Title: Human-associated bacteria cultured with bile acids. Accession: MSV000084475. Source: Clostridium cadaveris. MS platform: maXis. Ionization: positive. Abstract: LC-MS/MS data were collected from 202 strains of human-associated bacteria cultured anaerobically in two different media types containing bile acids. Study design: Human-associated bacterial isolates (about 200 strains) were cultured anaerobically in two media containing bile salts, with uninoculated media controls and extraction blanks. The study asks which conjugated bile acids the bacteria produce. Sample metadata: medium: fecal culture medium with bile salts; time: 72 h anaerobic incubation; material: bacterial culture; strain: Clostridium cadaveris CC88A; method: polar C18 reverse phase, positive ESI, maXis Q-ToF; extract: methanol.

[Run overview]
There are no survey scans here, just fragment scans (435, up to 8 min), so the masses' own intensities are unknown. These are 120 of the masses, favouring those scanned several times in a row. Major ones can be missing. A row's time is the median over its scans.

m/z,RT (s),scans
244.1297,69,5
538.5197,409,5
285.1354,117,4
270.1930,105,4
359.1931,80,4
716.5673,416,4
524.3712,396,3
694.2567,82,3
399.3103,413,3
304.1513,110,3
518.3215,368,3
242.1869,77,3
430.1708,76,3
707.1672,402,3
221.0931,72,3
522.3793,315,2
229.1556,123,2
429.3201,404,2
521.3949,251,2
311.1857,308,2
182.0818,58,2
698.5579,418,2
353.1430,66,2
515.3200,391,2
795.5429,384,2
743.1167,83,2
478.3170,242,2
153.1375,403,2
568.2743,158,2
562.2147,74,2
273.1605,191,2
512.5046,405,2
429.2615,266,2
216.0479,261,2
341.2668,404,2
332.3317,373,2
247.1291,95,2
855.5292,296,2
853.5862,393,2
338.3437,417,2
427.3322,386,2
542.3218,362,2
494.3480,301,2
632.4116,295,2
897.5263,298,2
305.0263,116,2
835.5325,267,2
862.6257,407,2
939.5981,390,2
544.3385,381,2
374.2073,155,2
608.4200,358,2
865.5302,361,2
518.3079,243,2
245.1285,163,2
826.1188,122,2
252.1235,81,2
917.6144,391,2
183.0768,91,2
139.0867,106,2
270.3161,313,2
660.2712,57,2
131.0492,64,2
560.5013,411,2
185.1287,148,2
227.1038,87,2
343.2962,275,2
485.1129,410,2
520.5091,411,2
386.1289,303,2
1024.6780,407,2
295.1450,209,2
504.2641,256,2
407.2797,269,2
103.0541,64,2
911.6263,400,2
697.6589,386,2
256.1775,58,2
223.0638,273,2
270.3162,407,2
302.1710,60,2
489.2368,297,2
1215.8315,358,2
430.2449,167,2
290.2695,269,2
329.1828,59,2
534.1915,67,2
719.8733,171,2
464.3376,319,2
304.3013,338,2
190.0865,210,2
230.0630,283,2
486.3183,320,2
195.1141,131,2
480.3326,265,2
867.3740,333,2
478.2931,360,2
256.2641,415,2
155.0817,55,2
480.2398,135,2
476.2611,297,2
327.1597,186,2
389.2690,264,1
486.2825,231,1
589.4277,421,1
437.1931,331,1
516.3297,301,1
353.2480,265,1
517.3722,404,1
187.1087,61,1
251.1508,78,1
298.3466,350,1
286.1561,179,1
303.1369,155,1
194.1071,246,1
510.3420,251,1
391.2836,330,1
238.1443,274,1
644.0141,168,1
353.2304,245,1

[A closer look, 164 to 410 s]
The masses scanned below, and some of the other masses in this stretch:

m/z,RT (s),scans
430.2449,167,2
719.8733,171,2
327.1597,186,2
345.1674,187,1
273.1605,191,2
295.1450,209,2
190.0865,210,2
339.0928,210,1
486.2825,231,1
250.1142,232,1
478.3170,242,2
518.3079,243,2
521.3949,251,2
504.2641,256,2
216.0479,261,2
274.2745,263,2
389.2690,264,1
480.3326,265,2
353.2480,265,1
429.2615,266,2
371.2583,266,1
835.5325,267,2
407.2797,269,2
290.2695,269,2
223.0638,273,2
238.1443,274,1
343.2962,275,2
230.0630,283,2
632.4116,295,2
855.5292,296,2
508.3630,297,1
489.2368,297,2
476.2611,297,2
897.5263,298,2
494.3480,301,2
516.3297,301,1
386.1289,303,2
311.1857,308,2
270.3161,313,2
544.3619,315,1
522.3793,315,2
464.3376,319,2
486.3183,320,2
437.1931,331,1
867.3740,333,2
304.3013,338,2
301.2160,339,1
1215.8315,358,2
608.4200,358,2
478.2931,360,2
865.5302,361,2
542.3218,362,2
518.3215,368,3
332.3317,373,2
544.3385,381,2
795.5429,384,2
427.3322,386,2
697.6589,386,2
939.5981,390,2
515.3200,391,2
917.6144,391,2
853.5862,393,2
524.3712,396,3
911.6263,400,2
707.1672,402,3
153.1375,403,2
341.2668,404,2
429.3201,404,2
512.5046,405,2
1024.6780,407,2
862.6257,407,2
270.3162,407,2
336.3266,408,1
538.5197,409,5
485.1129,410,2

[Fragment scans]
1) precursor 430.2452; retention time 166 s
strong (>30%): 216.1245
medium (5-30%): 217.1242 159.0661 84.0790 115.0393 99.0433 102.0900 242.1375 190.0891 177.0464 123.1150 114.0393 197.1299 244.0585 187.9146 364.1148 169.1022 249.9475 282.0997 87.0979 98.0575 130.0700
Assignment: Best ion formula, uncertain: C21H36NO8+. A better scan would help confirm this.

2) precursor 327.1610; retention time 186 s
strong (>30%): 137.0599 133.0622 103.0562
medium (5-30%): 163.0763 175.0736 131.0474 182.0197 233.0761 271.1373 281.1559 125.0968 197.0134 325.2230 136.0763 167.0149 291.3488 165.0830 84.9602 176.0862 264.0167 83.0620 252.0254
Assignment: Best ion formula, uncertain: C20H23O4+. Some main peaks are unassigned, so the spectrum may be mixed.

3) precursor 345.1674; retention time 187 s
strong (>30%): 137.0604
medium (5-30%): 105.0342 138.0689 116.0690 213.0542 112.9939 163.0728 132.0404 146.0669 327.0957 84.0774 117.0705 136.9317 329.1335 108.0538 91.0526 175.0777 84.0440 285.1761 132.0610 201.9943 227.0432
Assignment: Best ion formula, uncertain: C18H26NaO5+.
Peak assignments:
105.0342: C7H5O+
117.0705: C9H9+
137.0604: C8H9O2+
163.0728: C8H12NaO2+

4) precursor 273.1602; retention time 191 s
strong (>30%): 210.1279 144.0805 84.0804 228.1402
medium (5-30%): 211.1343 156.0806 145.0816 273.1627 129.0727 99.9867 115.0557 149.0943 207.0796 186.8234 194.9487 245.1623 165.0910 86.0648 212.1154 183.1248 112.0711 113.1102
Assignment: Composition C16H21N2O2+; not identified further.
Peak assignments:
84.0804: C5H10N+
144.0805: C10H10N+
156.0806: C11H10N+
165.0910: C10H13O2+
210.1279: C15H16N+
273.1627: precursor

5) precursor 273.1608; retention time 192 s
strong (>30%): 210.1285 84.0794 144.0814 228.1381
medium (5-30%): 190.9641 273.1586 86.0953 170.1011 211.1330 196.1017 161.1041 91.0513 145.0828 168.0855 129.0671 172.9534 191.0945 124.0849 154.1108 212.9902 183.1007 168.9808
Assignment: Best ion formula, uncertain: C16H21N2O2+. A better scan would help confirm this.

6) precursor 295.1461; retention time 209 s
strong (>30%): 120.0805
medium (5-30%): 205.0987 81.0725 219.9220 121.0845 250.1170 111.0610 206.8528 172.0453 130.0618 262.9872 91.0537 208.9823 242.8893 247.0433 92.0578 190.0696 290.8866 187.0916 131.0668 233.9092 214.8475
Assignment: Composition C18H19N2O2+; not identified further. A better scan would help confirm this. Some main peaks are unassigned, so the spectrum may be mixed.

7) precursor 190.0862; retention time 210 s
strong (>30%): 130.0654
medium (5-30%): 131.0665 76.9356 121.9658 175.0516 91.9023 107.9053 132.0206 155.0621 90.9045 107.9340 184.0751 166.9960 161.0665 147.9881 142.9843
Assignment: Likely formula C11H11NO2 ([M+H]+, ion C11H12NO2+).
Peak assignments:
130.0654: C9H8N+

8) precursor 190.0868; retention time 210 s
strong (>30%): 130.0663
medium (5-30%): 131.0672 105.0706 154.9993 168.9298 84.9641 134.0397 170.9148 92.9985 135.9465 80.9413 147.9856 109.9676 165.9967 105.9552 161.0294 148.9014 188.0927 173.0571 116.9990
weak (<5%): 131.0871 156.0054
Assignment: Best ion formula, uncertain: C11H12NO2+.

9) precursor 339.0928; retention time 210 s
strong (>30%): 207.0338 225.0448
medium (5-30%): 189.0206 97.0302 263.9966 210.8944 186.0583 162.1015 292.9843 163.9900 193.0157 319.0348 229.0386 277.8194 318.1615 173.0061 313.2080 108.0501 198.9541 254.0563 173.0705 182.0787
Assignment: Reads as siloxane background ion. A better scan would help confirm this.

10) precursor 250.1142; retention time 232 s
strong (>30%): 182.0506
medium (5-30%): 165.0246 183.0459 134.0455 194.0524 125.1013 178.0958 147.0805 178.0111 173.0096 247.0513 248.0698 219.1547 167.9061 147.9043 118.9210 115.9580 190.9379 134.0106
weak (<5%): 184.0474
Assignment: Neutral losses: C4H8 to 194.0524, C5H8 to 182.0506.

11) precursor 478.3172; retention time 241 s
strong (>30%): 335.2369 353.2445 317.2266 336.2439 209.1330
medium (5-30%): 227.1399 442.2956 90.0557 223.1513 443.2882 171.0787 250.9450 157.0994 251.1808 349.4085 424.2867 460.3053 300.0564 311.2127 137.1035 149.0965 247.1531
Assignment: Composition C27H44NO6+; not identified further.

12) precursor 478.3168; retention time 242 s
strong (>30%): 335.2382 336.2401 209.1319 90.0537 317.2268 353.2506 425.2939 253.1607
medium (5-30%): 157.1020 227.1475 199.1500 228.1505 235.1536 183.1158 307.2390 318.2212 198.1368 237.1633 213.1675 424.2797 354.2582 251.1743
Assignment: Composition C27H44NO6+; not identified further.
Peak assignments:
157.1020: C12H13+
183.1158: C14H15+
209.1319: C16H17+
228.1505: C16H20O+•
235.1536: C11H23O5+
237.1633: C18H21+
317.2268: C24H29+
335.2382: C24H31O+
336.2401: C16H34NO6+
424.2797: C24H40O6+•
425.2939: C27H39NO3+•

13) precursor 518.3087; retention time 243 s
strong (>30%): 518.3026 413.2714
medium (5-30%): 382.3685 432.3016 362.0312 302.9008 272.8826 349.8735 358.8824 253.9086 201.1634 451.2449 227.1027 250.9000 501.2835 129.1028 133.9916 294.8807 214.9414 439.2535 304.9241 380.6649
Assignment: Neutral losses: NH3 to 501.2835. Small ions: 129.1028 C6H13N2O+.

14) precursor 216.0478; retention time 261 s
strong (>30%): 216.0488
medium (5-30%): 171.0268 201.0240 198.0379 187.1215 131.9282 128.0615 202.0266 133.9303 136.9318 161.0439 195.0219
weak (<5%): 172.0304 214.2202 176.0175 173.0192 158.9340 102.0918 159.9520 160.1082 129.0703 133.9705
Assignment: Likely formula C12H9NOS ([M+H]+, ion C12H10NOS+).

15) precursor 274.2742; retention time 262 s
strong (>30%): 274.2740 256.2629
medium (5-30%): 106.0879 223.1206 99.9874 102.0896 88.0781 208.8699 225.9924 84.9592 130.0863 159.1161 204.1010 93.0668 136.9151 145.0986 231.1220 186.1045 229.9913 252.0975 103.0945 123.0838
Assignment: Composition C16H36NO2+; not identified further.

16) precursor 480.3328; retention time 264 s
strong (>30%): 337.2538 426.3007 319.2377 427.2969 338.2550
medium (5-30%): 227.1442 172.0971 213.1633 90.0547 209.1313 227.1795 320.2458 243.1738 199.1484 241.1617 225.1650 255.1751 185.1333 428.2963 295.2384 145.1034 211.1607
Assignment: Likely Ala-CA, CC(NC(=O)CCC(C)C1CCC2C3C(O)CC4CC(O)CCC4(C)C3CC(O)C12C)C(=O)O or a close isomer (C27H45NO6, [M+H]+).
Peak assignments:
90.0547: C3H8NO2+
172.0971: C8H14NO3+
185.1333: C14H17+
199.1484: C15H19+
209.1313: C16H17+
213.1633: C16H21+
225.1650: C17H21+
227.1442: C16H19O+
227.1795: C17H23+
243.1738: C17H23O+
255.1751: C18H23O+
337.2538: C24H33O+
426.3007: C27H40NO3+
Possible structures for C27H45NO6 [M+H]+ (probability):
Ala-CA, CC(NC(=O)CCC(C)C1CCC2C3C(O)CC4CC(O)CCC4(C)C3CC(O)C12C)C(=O)O 0.17
CC(CCC(=O)NCCC(=O)O)C1CCC2C3C(O)CC4CC(O)CCC4(C)C3CC(O)C12C 0.03
none of these 0.80

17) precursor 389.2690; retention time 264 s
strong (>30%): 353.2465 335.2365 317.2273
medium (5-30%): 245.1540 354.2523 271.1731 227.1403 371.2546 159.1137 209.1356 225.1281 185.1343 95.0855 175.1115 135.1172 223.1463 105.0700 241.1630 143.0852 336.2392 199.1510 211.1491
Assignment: [M+H-H2O]+ of C24H38O5; best candidate, uncertain: 7-Ketodeoxycholic acid, CC(CCC(=O)O)C1CCC2C3C(=O)CC4CC(O)CCC4(C)C3CC(O)C12C.
Peak assignments:
95.0855: C7H11+
105.0700: C8H9+
135.1172: C10H15+
143.0852: C11H11+
175.1115: C12H15O+
211.1491: C16H19+
245.1540: C16H21O2+
317.2273: C24H29+
335.2365: C24H31O+
353.2465: C24H33O2+
Possible structures (probability):
7-Ketodeoxycholic acid, CC(CCC(=O)O)C1CCC2C3C(=O)CC4CC(O)CCC4(C)C3CC(O)C12C as [M+H-H2O]+ 0.68
CC(CCC(=O)O)C1CCC2C3=CCC4CC(O)CCC4(C)C3=CC(O)C21C as [M+H]+ 0.04
none of these 0.28

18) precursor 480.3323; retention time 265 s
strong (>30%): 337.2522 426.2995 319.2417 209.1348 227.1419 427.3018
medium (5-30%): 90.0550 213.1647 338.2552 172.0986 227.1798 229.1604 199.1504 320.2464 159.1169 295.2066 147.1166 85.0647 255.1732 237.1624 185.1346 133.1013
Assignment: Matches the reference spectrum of Ala-CA. Formula C27H45NO6, ion [M+H]+, structure CC(NC(=O)CCC(C)C1CCC2C3C(O)CC4CC(O)CCC4(C)C3CC(O)C12C)C(=O)O.
Peak assignments:
90.0550: C3H8NO2+
133.1013: C10H13+
147.1166: C11H15+
159.1169: C12H15+
213.1647: C16H21+
227.1419: C16H19O+
227.1798: C17H23+
237.1624: C18H21+
255.1732: C18H23O+
319.2417: C24H31+
337.2522: C24H33O+
426.2995: C27H40NO3+

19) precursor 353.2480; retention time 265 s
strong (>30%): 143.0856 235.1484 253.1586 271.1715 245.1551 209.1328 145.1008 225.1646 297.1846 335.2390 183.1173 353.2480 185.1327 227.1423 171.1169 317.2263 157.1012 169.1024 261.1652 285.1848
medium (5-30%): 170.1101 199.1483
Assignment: Composition C24H33O2+; not identified further. Class: Steroids and steroid derivatives. May be an in-source fragment.
Peak assignments:
143.0856: C11H11+
145.1008: C11H13+
157.1012: C12H13+
170.1101: C13H14+•
171.1169: C13H15+
183.1173: C14H15+
185.1327: C14H17+
199.1483: C15H19+
209.1328: C16H17+
225.1646: C17H21+
227.1423: C16H19O+
235.1484: C18H19+
245.1551: C16H21O2+
253.1586: C18H21O+
285.1848: C19H25O2+
297.1846: C20H25O2+
317.2263: C24H29+
335.2390: C24H31O+
353.2480: precursor

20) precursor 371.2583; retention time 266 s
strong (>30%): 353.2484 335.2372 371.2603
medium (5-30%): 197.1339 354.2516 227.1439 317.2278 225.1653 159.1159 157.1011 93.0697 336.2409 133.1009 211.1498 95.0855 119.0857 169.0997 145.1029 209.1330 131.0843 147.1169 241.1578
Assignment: Elutes with scan 17, and the two masses fit one molecule, C24H38O5, as [M+H-H2O]+ there and [M+H-2H2O]+ here. The ion is then C24H35O3+.
Peak assignments:
93.0697: C7H9+
95.0855: C7H11+
119.0857: C9H11+
133.1009: C10H13+
147.1169: C11H15+
157.1011: C12H13+
159.1159: C12H15+
209.1330: C16H17+
227.1439: C16H19O+
241.1578: C17H21O+
317.2278: C24H29+
335.2372: C24H31O+
353.2484: C24H33O2+
371.2603: precursor

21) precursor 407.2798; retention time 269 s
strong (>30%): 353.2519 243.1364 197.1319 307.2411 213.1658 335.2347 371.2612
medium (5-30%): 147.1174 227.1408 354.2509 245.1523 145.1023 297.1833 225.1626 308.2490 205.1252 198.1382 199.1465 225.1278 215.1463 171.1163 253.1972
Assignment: Elutes with scan 17, and together they fit one molecule, C24H38O5, as [M+H-H2O]+ there and [M+H]+ here. So this ion is probably C24H39O5+.

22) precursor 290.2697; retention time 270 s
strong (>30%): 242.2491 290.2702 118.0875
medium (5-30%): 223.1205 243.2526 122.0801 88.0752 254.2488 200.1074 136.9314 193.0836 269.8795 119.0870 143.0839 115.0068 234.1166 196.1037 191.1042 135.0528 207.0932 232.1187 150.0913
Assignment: Best ion formula, uncertain: C16H36NO3+.

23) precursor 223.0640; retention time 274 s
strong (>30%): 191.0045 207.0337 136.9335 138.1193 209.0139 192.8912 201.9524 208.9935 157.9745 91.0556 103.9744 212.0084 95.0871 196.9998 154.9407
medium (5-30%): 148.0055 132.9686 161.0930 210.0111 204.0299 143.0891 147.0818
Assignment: Best ion formula, uncertain: C9H19S3+. A better scan would help confirm this. Some main peaks are unassigned, so the spectrum may be mixed.

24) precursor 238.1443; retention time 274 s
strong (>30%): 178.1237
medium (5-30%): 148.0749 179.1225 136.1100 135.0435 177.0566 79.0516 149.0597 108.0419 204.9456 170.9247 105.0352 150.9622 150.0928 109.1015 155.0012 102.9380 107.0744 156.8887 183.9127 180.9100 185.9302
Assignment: Composition C13H20NO3+; not identified further.
Peak assignments:
109.1015: C8H13+
135.0435: C8H7O2+
148.0749: C9H10NO+
149.0597: C9H9O2+
178.1237: C11H16NO+

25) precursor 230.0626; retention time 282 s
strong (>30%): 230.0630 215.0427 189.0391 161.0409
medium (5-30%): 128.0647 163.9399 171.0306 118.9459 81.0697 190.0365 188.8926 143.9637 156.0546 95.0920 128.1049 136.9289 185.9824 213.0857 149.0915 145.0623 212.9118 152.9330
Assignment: Best ion formula, uncertain: C13H12NOS+. A better scan would help confirm this. Some main peaks are unassigned, so the spectrum may be mixed.

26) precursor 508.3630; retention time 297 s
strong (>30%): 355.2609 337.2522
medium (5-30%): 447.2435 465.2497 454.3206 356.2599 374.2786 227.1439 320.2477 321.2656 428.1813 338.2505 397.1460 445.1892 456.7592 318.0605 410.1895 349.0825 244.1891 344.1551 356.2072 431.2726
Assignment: Best ion formula, uncertain: C29H50NO6+. Some main peaks are unassigned, so the spectrum may be mixed.

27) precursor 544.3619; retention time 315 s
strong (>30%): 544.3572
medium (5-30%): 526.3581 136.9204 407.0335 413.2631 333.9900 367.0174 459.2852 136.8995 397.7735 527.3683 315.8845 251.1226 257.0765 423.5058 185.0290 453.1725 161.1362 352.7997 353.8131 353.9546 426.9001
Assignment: Composition C30H51NNaO6+; not identified further. This ion alone may not settle the call.

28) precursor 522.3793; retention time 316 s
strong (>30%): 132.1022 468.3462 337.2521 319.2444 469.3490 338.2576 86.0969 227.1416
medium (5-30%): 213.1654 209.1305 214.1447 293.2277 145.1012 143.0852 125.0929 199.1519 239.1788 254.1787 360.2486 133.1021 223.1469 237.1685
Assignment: Composition C30H52NO6+; not identified further. A better scan would help confirm this.

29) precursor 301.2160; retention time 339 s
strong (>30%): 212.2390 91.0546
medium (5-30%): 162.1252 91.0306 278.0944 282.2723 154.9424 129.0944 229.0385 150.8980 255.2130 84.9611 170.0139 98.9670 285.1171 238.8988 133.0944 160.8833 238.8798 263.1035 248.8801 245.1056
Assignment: Best ion formula, uncertain: C20H29O2+. Some main peaks are unassigned, so the spectrum may be mixed.

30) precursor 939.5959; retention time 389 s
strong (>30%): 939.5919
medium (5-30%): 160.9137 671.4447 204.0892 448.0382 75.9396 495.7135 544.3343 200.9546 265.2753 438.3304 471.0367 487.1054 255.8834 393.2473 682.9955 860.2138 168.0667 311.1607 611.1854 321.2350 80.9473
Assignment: Best ion formula, uncertain: C56H84NaO10+. This ion alone may not settle the call.

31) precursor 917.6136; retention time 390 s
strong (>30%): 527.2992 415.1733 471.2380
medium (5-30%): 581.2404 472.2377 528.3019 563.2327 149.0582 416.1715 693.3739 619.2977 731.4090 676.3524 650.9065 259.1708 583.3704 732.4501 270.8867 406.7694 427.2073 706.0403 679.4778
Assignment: [M+H]+ of C56H84O10; best candidate, uncertain: CC(C)(C)c1cc(CCC(=O)OCC(CO)(COC(=O)CCc2cc(C(C)(C)C)c(O)c(C(C)(C)C)c2)COC(=O)CCc2cc(C(C)(C)C)c(O)c(C(C)(C)C)c2)cc(C(C)(C)C)c1O. A better scan would help confirm this.
Peak assignments:
259.1708: C17H23O2+
415.1733: C23H27O7+
427.2073: C32H27O+
471.2380: C27H35O7+
472.2377: C34H32O2+•
527.2992: C31H43O7+
581.2404: C32H37O10+
679.4778: C39H67O9+
Possible structures for C56H84O10 [M+H]+ (probability):
CC(C)(C)c1cc(CCC(=O)OCC(CO)(COC(=O)CCc2cc(C(C)(C)C)c(O)c(C(C)(C)C)c2)COC(=O)CCc2cc(C(C)(C)C)c(O)c(C(C)(C)C)c2)cc(C(C)(C)C)c1O 0.66
none of these 0.34

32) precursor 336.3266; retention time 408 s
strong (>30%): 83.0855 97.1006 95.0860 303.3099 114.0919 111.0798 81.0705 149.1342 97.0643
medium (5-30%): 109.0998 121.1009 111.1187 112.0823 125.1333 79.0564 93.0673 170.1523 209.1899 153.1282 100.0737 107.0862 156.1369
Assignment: Composition C22H42NO+; not identified further.
Peak assignments:
81.0705: C6H9+
83.0855: C6H11+
95.0860: C7H11+
97.0643: C6H9O+
97.1006: C7H13+
107.0862: C8H11+
111.0798: C7H11O+
114.0919: C6H12NO+
121.1009: C9H13+
125.1333: C9H17+
153.1282: C10H17O+
209.1899: C14H25O+

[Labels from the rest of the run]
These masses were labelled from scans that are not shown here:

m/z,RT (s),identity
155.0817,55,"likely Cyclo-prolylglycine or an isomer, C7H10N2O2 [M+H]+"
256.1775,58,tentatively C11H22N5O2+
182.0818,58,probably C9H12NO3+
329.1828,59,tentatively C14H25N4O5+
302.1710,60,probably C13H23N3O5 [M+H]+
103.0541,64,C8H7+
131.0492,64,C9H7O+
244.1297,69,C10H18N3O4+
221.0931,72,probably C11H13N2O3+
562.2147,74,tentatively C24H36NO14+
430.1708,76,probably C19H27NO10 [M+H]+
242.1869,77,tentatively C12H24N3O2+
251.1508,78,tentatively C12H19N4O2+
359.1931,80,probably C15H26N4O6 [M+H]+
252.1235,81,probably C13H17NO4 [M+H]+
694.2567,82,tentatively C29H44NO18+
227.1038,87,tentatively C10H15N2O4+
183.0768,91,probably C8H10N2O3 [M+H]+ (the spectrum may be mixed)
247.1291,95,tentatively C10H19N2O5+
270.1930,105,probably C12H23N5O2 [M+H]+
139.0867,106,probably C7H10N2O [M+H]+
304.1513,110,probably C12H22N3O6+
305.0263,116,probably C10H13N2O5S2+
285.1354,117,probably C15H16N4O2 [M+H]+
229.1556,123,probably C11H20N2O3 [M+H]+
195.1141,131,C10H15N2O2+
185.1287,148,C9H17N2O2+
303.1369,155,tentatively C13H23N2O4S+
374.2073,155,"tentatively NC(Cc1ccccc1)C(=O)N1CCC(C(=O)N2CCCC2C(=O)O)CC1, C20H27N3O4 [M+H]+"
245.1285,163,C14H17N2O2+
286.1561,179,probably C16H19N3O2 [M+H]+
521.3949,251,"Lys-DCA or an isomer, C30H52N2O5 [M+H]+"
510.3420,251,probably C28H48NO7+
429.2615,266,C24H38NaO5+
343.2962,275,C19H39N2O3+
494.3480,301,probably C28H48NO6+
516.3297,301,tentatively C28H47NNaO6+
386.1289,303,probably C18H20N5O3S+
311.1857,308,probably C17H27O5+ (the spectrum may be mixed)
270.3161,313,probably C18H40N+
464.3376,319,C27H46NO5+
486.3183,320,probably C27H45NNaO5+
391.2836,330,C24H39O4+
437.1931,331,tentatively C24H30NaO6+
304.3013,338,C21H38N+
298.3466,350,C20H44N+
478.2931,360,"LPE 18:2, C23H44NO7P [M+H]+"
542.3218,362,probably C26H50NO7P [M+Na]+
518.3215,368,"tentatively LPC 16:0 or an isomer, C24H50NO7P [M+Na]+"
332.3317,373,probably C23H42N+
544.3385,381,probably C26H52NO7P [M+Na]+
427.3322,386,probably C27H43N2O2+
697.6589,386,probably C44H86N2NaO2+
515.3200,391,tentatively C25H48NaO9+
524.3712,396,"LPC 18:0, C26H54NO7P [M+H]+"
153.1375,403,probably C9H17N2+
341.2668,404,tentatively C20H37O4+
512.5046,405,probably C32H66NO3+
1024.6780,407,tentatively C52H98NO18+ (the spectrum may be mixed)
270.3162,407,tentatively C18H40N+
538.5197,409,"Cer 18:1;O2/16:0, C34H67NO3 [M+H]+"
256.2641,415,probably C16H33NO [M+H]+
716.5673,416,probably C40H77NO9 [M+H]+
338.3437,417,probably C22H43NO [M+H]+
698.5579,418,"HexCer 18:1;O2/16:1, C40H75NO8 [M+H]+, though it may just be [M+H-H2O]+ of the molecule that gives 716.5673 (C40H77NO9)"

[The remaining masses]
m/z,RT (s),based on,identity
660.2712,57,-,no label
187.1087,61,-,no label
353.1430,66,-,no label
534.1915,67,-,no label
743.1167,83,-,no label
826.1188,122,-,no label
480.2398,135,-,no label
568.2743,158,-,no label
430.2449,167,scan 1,tentatively C21H36NO8+
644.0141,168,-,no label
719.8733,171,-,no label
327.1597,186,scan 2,tentatively C20H23O4+ (the spectrum may be mixed)
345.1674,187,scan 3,tentatively C18H26NaO5+
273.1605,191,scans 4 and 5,C16H21N2O2+
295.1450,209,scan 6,probably C18H19N2O2+ (the spectrum may be mixed)
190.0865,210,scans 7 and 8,probably C11H11NO2 [M+H]+
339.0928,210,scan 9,probably a siloxane background ion
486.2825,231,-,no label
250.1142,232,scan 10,no label
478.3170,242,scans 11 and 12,probably C27H44NO6+
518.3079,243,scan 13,no label
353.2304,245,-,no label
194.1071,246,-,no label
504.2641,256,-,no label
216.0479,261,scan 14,probably C12H9NOS [M+H]+
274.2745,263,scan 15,probably C16H36NO2+
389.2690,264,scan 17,"tentatively 7-Ketodeoxycholic acid, C24H38O5 [M+H-H2O]+"
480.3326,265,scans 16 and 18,"likely Ala-CA or an isomer, C27H45NO6 [M+H]+"
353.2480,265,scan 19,C24H33O2+
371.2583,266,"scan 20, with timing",probably [M+H-2H2O]+ of the molecule that gives 389.2690 (tentatively 7-Ketodeoxycholic acid)
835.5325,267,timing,probably [2M+Na]+ of the molecule that gives 389.2690 (tentatively 7-Ketodeoxycholic acid)
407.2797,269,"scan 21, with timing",probably [M+H]+ of the molecule that gives 389.2690 (tentatively 7-Ketodeoxycholic acid)
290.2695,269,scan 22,tentatively C16H36NO3+
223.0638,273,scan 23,tentatively C9H19S3+ (the spectrum may be mixed)
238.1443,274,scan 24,C13H20NO3+
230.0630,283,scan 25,tentatively C13H12NOS+ (the spectrum may be mixed)
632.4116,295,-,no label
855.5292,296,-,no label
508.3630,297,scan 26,tentatively C29H50NO6+ (the spectrum may be mixed)
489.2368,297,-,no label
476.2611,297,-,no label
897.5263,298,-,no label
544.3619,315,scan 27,probably C30H51NNaO6+
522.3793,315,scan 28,probably C30H52NO6+
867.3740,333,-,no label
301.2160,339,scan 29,tentatively C20H29O2+ (the spectrum may be mixed)
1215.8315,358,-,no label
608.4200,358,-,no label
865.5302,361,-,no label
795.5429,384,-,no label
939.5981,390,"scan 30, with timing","probably [M+Na]+ of the molecule that gives 917.6144 (C56H84O10), usually a lab contaminant"
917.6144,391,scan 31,"tentatively CC(C)(C)c1cc(CCC(=O)OCC(CO)(COC(=O)CCc2cc(C(C)(C)C)c(O)c(C(C)(C)C)c2)COC(=O)CCc2cc(C(C)(C)C)c(O)c(C(C)(C)C)c2)cc(C(C)(C)C)c1O, C56H84O10 [M+H]+, usually a lab contaminant"
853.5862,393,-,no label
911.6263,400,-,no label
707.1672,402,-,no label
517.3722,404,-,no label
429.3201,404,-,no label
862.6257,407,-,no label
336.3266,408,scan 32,C22H42NO+
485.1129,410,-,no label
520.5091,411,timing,probably [M+H-H2O]+ of the molecule that gives 538.5197 (Cer 18:1;O2/16:0)
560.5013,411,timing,probably [M+Na]+ of the molecule that gives 538.5197 (Cer 18:1;O2/16:0)
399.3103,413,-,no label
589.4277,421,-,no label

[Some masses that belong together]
- At 264 s, 4 masses probably come from one molecule, tentatively 7-Ketodeoxycholic acid (C24H38O5): 389.2690 [M+H-H2O]+, 407.2797 [M+H]+, 371.2583 [M+H-2H2O]+ and 835.5325 [2M+Na]+.
- At 391 s, 2 masses probably come from one molecule, tentatively CC(C)(C)c1cc(CCC(=O)OCC(CO)(COC(=O)CCc2cc(C(C)(C)C)c(O)c(C(C)(C)C)c2)COC(=O)CCc2cc(C(C)(C)C)c(O)c(C(C)(C)C)c2)cc(C(C)(C)C)c1O (C56H84O10), usually a lab contaminant: 917.6144 [M+H]+ and 939.5981 [M+Na]+.
- At 409 s, 3 masses probably come from one molecule, Cer 18:1;O2/16:0 (C34H67NO3): 538.5197 [M+H]+, 560.5013 [M+Na]+ and 520.5091 [M+H-H2O]+.